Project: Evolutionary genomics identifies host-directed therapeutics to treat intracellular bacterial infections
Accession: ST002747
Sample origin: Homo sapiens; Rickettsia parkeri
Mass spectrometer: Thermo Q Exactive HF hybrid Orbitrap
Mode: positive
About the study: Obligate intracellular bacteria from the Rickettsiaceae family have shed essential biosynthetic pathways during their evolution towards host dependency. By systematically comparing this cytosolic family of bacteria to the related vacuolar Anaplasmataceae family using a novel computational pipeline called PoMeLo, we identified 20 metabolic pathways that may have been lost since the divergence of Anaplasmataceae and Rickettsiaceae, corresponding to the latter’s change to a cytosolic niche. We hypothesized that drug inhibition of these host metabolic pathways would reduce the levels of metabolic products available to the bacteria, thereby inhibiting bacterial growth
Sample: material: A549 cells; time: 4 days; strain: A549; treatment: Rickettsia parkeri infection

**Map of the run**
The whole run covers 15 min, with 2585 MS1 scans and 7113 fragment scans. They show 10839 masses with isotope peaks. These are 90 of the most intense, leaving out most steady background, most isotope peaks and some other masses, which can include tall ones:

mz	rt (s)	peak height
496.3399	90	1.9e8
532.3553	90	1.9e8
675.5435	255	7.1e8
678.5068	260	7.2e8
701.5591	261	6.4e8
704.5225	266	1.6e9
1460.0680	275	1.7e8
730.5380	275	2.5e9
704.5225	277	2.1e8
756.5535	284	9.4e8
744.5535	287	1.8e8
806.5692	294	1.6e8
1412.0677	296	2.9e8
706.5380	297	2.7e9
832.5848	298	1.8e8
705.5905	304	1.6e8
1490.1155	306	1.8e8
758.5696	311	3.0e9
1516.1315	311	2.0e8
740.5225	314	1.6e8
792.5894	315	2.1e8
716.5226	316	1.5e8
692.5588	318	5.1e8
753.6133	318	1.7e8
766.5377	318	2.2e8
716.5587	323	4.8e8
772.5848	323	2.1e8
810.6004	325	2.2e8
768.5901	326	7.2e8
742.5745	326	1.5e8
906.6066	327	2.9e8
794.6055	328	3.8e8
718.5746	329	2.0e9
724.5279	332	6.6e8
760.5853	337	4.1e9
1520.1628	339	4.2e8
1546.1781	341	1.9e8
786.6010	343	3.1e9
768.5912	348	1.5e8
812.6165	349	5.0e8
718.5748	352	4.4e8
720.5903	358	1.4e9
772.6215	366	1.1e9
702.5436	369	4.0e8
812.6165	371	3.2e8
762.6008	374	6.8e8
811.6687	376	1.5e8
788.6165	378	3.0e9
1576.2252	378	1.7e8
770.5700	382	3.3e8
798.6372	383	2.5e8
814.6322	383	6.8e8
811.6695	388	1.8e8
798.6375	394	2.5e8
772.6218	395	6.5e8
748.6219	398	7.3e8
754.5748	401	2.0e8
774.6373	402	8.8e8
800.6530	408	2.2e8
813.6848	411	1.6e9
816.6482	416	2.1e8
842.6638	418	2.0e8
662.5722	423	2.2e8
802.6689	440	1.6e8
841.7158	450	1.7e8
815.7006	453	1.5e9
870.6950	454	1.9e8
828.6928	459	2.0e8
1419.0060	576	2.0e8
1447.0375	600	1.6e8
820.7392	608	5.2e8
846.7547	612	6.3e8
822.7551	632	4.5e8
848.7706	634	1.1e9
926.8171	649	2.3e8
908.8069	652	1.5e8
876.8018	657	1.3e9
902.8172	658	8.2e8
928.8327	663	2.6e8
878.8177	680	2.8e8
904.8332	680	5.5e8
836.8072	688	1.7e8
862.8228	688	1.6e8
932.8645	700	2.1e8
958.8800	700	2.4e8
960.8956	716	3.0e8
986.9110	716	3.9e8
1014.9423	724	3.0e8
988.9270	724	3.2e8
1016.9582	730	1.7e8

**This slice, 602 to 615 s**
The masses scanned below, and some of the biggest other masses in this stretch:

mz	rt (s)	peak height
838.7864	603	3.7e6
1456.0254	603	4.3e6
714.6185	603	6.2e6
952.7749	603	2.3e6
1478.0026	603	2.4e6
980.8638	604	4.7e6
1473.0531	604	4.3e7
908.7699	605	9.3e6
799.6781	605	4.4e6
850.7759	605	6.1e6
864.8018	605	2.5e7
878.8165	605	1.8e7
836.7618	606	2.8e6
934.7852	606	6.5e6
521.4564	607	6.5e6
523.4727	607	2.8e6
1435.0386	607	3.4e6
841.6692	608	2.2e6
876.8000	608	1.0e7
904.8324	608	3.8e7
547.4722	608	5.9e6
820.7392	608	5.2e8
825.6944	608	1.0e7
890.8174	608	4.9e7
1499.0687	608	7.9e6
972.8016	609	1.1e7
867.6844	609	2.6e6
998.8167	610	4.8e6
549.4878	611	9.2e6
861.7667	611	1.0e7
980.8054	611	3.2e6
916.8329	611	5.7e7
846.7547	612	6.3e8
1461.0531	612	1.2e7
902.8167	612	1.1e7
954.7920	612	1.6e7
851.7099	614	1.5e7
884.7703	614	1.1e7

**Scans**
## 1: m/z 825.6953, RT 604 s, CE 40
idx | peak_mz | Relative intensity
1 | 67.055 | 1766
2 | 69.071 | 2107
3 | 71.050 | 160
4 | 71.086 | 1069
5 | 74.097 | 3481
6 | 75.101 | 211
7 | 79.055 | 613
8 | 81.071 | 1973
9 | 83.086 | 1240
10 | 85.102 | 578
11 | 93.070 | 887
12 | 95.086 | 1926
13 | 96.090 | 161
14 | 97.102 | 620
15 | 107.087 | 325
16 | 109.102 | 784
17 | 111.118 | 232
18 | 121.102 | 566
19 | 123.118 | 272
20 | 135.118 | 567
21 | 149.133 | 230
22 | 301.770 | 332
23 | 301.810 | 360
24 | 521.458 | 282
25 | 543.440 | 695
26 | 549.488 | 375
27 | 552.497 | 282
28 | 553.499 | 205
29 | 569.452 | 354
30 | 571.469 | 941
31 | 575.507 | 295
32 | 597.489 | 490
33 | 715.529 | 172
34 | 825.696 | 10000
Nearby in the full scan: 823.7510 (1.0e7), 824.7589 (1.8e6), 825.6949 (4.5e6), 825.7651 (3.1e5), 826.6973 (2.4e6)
The ion is C51H94NaO6+. Likely class: Glycerolipids.
Annotated peaks: 67.055: C5H7+; 69.071: C5H9+; 71.050: C4H7O+; 71.086: C5H11+; 79.055: C6H7+; 81.071: C6H9+; 83.086: C6H11+; 85.102: C6H13+; 93.070: C7H9+; 95.086: C7H11+; 97.102: C7H13+; 107.087: C8H11+; 109.102: C8H13+; 111.118: C8H15+; 121.102: C9H13+; 123.118: C9H15+; 135.118: C10H15+; 149.133: C11H17+; 521.458: C31H62NaO4+; 543.440: C33H60NaO4+; 549.488: C33H66NaO4+; 553.499: C36H66NaO2+; 575.507: C37H67O4+; 597.489: C37H66NaO4+; 825.696: C51H94NaO6+ (precursor)

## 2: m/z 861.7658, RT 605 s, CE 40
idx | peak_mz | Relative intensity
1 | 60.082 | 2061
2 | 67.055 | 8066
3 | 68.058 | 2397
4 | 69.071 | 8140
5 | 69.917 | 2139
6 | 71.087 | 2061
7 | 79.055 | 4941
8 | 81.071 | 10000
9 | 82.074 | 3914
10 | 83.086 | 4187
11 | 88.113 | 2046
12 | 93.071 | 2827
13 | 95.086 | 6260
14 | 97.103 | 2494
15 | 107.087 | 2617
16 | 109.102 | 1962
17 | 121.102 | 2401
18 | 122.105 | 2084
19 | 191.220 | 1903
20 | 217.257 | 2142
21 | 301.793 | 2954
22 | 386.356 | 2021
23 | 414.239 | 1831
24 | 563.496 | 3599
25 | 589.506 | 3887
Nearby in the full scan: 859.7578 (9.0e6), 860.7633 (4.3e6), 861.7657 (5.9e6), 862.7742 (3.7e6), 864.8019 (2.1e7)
The ion is C53H101N2O6+. This ion alone may not settle the call.
Annotated peaks: 60.082: C3H10N+; 67.055: C5H7+; 69.071: C5H9+; 71.087: C5H11+; 79.055: C6H7+; 81.071: C6H9+; 83.086: C6H11+; 88.113: C5H14N+; 93.071: C7H9+; 95.086: C7H11+; 97.103: C7H13+; 107.087: C8H11+; 109.102: C8H13+; 121.102: C9H13+; 386.356: C27H46O+•; 563.496: C35H65NO4+•

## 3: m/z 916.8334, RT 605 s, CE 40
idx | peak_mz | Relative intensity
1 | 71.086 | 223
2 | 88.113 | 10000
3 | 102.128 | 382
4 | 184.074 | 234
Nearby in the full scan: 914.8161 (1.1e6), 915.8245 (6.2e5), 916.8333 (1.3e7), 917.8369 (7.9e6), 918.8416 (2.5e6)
Ion formula probably C58H110NO6+.

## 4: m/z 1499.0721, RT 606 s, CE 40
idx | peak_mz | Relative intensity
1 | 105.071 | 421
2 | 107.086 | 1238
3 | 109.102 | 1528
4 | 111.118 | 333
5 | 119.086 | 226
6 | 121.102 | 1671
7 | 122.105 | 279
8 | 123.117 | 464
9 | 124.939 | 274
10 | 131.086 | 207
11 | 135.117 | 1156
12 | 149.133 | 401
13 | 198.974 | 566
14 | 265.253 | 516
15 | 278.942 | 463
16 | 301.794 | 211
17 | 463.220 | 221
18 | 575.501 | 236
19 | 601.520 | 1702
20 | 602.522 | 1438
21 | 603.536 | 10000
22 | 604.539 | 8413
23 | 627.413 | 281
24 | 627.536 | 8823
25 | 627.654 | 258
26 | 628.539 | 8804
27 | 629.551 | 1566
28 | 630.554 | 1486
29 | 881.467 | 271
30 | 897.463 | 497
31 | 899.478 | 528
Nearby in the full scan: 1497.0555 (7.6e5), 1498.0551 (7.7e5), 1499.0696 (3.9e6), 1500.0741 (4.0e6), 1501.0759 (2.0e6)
The ion is C83H154NO17P2+. Some main peaks are unassigned, so the spectrum may be mixed.

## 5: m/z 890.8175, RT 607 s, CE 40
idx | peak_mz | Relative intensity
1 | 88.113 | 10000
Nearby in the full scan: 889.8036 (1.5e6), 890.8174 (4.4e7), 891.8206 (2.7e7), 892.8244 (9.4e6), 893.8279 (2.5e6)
Ion formula probably C56H108NO6+.

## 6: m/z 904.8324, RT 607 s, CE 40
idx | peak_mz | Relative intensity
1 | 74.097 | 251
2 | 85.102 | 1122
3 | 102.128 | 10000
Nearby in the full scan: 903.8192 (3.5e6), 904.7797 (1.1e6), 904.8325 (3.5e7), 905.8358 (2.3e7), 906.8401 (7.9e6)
Ion formula probably C57H110NO6+.
Annotated peaks: 85.102: C6H13+

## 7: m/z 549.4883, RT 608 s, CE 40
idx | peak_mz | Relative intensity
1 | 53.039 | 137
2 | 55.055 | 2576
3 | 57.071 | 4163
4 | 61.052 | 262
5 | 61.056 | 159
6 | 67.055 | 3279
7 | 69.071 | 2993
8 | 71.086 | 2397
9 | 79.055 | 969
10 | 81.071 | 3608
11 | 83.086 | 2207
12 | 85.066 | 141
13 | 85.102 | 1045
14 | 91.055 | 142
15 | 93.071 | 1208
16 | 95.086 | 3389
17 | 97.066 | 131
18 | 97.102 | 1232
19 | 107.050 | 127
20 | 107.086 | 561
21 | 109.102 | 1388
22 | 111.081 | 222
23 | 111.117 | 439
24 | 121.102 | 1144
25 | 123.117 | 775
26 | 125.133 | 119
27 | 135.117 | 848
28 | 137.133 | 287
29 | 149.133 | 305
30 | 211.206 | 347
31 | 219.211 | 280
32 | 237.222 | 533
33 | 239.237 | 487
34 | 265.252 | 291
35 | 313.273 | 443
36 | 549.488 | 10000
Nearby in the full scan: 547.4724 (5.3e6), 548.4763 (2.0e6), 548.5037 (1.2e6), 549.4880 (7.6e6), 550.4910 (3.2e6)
The ion is C35H65O4+. Likely class: Glycerolipids.
Annotated peaks: 55.055: C4H7+; 57.071: C4H9+; 67.055: C5H7+; 69.071: C5H9+; 71.086: C5H11+; 79.055: C6H7+; 81.071: C6H9+; 83.086: C6H11+; 85.102: C6H13+; 93.071: C7H9+; 95.086: C7H11+; 97.102: C7H13+; 107.086: C8H11+; 109.102: C8H13+; 111.081: C7H11O+; 111.117: C8H15+; 121.102: C9H13+; 123.117: C9H15+; 135.117: C10H15+; 137.133: C10H17+; 149.133: C11H17+; 237.222: C16H29O+; 549.488: C35H65O4+ (precursor)

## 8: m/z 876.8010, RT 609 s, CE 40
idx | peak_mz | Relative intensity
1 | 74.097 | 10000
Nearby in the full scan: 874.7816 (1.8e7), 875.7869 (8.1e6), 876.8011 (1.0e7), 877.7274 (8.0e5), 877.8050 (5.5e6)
Ion formula probably C55H106NO6+. This scan alone may not settle the call.

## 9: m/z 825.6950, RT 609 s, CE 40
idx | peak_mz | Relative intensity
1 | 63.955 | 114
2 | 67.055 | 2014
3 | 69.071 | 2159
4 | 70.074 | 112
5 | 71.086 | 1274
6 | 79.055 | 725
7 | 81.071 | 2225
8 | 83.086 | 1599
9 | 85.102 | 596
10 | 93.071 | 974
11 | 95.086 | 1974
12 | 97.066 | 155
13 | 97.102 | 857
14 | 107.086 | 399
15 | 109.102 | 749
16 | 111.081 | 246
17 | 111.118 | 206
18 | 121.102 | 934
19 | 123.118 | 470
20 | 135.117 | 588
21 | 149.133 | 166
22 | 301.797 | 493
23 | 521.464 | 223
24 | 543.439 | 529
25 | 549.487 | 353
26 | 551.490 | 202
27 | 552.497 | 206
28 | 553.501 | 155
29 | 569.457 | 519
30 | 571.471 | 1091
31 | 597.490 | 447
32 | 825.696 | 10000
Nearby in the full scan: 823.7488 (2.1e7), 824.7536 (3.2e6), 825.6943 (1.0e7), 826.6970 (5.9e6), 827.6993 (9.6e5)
Ion C51H94NaO6+, likely [M+Na]+ of C51H94O6; structure open. Likely class: Glycerolipids.
Annotated peaks: 67.055: C5H7+; 69.071: C5H9+; 71.086: C5H11+; 79.055: C6H7+; 81.071: C6H9+; 83.086: C6H11+; 85.102: C6H13+; 93.071: C7H9+; 95.086: C7H11+; 97.066: C6H9O+; 97.102: C7H13+; 107.086: C8H11+; 109.102: C8H13+; 111.081: C7H11O+; 111.118: C8H15+; 121.102: C9H13+; 123.118: C9H15+; 135.117: C10H15+; 149.133: C11H17+; 553.501: C38H65O2+; 569.457: C35H62NaO4+; 597.490: C37H66NaO4+; 825.696: C51H94NaO6+ (precursor)

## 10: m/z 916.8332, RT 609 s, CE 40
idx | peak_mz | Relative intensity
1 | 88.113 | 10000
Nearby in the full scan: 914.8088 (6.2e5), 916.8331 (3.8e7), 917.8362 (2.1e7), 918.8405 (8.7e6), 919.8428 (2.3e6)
Ion formula probably C58H110NO6+.

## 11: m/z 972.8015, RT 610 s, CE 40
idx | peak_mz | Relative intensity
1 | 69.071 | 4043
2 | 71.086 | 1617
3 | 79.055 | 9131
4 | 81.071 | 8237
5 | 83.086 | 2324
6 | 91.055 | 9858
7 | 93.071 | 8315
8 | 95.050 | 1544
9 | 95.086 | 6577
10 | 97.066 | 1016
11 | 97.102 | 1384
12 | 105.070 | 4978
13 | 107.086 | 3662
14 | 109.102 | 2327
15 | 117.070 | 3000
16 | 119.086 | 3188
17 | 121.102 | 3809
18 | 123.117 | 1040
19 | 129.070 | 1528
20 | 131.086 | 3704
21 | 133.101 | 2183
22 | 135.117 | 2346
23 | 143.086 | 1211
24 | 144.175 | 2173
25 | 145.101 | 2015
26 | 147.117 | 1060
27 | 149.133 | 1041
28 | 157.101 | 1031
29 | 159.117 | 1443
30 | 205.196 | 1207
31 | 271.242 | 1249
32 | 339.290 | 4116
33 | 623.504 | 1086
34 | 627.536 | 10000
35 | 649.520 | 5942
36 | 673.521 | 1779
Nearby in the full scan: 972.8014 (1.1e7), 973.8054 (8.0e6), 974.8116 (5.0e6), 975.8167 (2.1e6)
The ion is C63H106NO6+. Likely class: Glycerolipids.
Annotated peaks: 69.071: C5H9+; 71.086: C5H11+; 79.055: C6H7+; 81.071: C6H9+; 83.086: C6H11+; 91.055: C7H7+; 93.071: C7H9+; 95.050: C6H7O+; 95.086: C7H11+; 97.066: C6H9O+; 97.102: C7H13+; 105.070: C8H9+; 107.086: C8H11+; 109.102: C8H13+; 117.070: C9H9+; 119.086: C9H11+; 121.102: C9H13+; 123.117: C9H15+; 129.070: C10H9+; 131.086: C10H11+; 133.101: C10H13+; 135.117: C10H15+; 143.086: C11H11+; 145.101: C11H13+; 147.117: C11H15+; 149.133: C11H17+; 157.101: C12H13+; 159.117: C12H15+; 205.196: C15H25+

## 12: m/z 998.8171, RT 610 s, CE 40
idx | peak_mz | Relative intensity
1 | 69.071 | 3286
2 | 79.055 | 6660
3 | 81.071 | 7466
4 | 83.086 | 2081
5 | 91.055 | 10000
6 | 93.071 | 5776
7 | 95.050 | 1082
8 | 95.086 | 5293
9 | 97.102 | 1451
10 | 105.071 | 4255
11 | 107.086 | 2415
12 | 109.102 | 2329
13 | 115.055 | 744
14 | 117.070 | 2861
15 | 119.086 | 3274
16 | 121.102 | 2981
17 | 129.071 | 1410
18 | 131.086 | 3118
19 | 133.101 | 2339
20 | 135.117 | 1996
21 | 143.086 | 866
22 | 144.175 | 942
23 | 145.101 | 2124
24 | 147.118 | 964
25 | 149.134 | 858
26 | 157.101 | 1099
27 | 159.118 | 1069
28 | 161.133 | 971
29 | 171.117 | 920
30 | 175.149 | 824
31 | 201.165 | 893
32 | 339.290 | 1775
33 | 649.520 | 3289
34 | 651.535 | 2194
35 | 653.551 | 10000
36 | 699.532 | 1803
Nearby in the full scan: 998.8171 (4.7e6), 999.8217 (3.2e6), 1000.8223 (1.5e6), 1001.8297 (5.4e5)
The ion is C65H108NO6+. Likely class: Glycerolipids.
Annotated peaks: 69.071: C5H9+; 79.055: C6H7+; 81.071: C6H9+; 83.086: C6H11+; 91.055: C7H7+; 93.071: C7H9+; 95.050: C6H7O+; 95.086: C7H11+; 97.102: C7H13+; 105.071: C8H9+; 107.086: C8H11+; 109.102: C8H13+; 115.055: C9H7+; 117.070: C9H9+; 119.086: C9H11+; 121.102: C9H13+; 129.071: C10H9+; 131.086: C10H11+; 133.101: C10H13+; 135.117: C10H15+; 143.086: C11H11+; 145.101: C11H13+; 147.118: C11H15+; 149.134: C11H17+; 157.101: C12H13+; 159.118: C12H15+; 161.133: C12H17+; 171.117: C13H15+; 175.149: C13H19+; 201.165: C15H21+

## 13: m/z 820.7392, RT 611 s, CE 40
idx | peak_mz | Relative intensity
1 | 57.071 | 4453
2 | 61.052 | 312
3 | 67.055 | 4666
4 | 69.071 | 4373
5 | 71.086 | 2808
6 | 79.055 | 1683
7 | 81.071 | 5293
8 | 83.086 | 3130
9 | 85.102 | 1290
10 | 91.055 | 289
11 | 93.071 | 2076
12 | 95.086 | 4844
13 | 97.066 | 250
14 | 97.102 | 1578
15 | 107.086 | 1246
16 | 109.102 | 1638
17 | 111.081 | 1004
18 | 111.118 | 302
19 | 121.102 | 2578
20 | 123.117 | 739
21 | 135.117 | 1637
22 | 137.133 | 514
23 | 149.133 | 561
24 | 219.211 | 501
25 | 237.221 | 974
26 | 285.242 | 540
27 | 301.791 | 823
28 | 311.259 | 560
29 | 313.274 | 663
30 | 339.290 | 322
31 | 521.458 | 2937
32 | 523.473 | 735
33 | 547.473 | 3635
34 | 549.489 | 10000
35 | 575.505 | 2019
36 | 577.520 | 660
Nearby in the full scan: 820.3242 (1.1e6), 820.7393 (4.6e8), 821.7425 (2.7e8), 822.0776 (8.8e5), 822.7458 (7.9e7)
Elutes with scan 9, and together they fit one molecule, C51H94O6, as [M+Na]+ there and [M+NH4]+ here. Lipid: TG 48:2 (C51H94O6, [M+NH4]+).
Annotated peaks: 57.071: C4H9+; 67.055: C5H7+; 69.071: C5H9+; 71.086: C5H11+; 79.055: C6H7+; 81.071: C6H9+; 83.086: C6H11+; 85.102: C6H13+; 93.071: C7H9+; 95.086: C7H11+; 97.102: C7H13+; 107.086: C8H11+; 109.102: C8H13+; 111.081: C7H11O+; 121.102: C9H13+; 123.117: C9H15+; 135.117: C10H15+; 137.133: C10H17+; 149.133: C11H17+; 219.211: C16H27+

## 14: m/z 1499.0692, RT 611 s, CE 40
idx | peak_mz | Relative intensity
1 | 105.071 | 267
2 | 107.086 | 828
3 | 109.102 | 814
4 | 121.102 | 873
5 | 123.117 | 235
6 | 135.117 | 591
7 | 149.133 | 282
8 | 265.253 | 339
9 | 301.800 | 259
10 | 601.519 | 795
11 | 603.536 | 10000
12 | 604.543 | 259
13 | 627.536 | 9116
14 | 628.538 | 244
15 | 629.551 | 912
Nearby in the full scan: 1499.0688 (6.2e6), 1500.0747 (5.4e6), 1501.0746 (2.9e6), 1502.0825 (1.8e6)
The ion is C83H154NO17P2+. Some main peaks are unassigned, so the spectrum may be mixed.

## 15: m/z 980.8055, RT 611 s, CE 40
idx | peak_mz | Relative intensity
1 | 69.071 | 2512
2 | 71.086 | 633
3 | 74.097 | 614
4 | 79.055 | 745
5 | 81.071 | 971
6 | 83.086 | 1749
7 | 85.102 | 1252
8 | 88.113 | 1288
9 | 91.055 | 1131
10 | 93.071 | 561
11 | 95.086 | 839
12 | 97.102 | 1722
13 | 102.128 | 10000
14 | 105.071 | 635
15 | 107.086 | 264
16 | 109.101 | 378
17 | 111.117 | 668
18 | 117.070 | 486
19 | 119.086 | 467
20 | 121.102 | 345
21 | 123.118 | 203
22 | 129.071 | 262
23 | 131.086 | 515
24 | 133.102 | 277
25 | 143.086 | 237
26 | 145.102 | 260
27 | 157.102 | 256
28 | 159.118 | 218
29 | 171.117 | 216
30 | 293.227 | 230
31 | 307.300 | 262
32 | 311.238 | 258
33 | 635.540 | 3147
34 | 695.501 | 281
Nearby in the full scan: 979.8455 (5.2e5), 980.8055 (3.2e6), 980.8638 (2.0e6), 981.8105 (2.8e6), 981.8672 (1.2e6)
Ion formula probably C60H111KNO6+. This ion alone may not settle the call.
Annotated peaks: 69.071: C5H9+; 71.086: C5H11+; 74.097: C4H12N+; 79.055: C6H7+; 81.071: C6H9+; 83.086: C6H11+; 85.102: C6H13+; 88.113: C5H14N+; 91.055: C7H7+; 93.071: C7H9+; 95.086: C7H11+; 97.102: C7H13+; 102.128: C6H16N+; 105.071: C8H9+; 111.117: C8H15+; 117.070: C9H9+; 119.086: C9H11+; 131.086: C10H11+; 635.540: C38H76KO4+

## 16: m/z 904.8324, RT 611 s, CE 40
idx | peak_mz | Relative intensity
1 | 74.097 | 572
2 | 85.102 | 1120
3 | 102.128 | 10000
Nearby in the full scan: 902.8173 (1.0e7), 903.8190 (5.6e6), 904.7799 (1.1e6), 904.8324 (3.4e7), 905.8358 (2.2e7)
Ion formula probably C57H110NO6+.
Annotated peaks: 85.102: C6H13+

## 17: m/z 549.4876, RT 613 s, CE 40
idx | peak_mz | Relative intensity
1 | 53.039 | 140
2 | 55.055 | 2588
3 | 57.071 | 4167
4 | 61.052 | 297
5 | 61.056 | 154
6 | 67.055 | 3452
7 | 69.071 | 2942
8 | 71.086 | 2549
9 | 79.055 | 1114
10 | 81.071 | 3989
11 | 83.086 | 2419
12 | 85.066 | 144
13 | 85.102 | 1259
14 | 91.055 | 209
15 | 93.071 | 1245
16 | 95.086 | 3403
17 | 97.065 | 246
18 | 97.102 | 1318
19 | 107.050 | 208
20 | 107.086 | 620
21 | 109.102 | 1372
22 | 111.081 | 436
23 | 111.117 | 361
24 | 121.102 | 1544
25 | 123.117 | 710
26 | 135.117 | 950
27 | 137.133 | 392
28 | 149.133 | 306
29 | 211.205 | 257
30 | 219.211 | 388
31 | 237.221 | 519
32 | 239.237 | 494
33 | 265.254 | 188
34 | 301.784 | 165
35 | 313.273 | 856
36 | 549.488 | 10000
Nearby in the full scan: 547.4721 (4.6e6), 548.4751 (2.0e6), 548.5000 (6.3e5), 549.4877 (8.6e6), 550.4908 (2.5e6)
The ion is C35H65O4+. Likely class: Glycerolipids.
Annotated peaks: 55.055: C4H7+; 57.071: C4H9+; 67.055: C5H7+; 69.071: C5H9+; 71.086: C5H11+; 79.055: C6H7+; 81.071: C6H9+; 83.086: C6H11+; 85.102: C6H13+; 91.055: C7H7+; 93.071: C7H9+; 95.086: C7H11+; 97.065: C6H9O+; 97.102: C7H13+; 107.050: C7H7O+; 107.086: C8H11+; 109.102: C8H13+; 111.081: C7H11O+; 111.117: C8H15+; 121.102: C9H13+; 123.117: C9H15+; 135.117: C10H15+; 137.133: C10H17+; 149.133: C11H17+; 219.211: C16H27+; 265.254: C18H33O+; 549.488: C35H65O4+ (precursor)

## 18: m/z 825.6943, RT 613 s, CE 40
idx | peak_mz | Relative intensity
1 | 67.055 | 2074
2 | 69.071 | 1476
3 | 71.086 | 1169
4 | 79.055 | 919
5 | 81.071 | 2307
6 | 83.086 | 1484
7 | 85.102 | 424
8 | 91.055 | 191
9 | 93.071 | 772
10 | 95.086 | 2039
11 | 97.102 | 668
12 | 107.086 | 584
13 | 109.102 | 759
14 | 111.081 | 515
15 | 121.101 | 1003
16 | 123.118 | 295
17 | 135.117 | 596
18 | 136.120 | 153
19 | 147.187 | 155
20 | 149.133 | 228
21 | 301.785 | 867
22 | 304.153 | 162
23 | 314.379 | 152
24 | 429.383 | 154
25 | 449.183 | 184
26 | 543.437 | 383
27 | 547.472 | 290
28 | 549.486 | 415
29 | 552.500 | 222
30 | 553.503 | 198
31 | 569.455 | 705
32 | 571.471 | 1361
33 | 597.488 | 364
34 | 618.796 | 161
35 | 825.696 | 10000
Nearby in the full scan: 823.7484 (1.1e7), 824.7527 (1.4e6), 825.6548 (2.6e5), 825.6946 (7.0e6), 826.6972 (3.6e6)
Comes out with scan 13, and the two masses fit one molecule, C51H94O6, as [M+NH4]+ there and [M+Na]+ here. So this ion is probably C51H94NaO6+.
Annotated peaks: 67.055: C5H7+; 69.071: C5H9+; 71.086: C5H11+; 79.055: C6H7+; 81.071: C6H9+; 83.086: C6H11+; 85.102: C6H13+; 91.055: C7H7+; 93.071: C7H9+; 95.086: C7H11+; 97.102: C7H13+; 107.086: C8H11+; 109.102: C8H13+; 111.081: C7H11O+; 121.101: C9H13+; 123.118: C9H15+; 135.117: C10H15+; 149.133: C11H17+; 547.472: C33H64NaO4+; 553.503: C38H65O2+; 597.488: C37H66NaO4+; 825.696: C51H94NaO6+ (precursor)

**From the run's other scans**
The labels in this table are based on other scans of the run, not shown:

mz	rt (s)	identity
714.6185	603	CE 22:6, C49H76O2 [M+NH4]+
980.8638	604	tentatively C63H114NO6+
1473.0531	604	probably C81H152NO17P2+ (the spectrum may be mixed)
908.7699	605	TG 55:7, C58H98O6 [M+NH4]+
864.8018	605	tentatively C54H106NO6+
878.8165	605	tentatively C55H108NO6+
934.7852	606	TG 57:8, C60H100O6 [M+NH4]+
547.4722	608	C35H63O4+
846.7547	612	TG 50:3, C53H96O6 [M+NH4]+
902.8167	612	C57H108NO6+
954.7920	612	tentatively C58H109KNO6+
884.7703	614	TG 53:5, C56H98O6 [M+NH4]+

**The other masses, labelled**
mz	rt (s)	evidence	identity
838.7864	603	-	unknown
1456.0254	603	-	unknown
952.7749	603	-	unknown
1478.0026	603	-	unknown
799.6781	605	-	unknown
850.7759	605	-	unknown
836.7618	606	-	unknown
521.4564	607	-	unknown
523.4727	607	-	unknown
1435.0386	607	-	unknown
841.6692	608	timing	probably [M+K]+ of the molecule that gives 820.7392 (TG 48:2)
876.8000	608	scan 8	tentatively C55H106NO6+
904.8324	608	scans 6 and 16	tentatively C57H110NO6+
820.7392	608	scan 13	TG 48:2, C51H94O6 [M+NH4]+
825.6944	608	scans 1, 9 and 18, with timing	probably [M+Na]+ of the molecule that gives 820.7392 (TG 48:2)
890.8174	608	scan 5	tentatively C56H108NO6+
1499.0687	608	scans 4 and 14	probably C83H154NO17P2+ (the spectrum may be mixed)
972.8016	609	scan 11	C63H106NO6+
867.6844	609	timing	probably [M+K]+ of the molecule that gives 846.7547 (TG 50:3)
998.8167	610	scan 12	C65H108NO6+
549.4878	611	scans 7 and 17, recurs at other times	C35H65O4+ (perhaps background, or a peak's tail)
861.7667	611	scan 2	probably C53H101N2O6+
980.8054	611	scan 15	tentatively C60H111KNO6+
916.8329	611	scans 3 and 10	tentatively C58H110NO6+
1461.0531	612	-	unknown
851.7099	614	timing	probably [M+Na]+ of the molecule that gives 846.7547 (TG 50:3)

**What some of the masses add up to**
- At 608 s, 3 masses probably come from one molecule, TG 48:2 (C51H94O6): 820.7392 [M+NH4]+, 825.6944 [M+Na]+ and 841.6692 [M+K]+.
- At 612 s, 3 masses probably come from one molecule, TG 50:3 (C53H96O6): 846.7547 [M+NH4]+, 851.7099 [M+Na]+ and 867.6844 [M+K]+.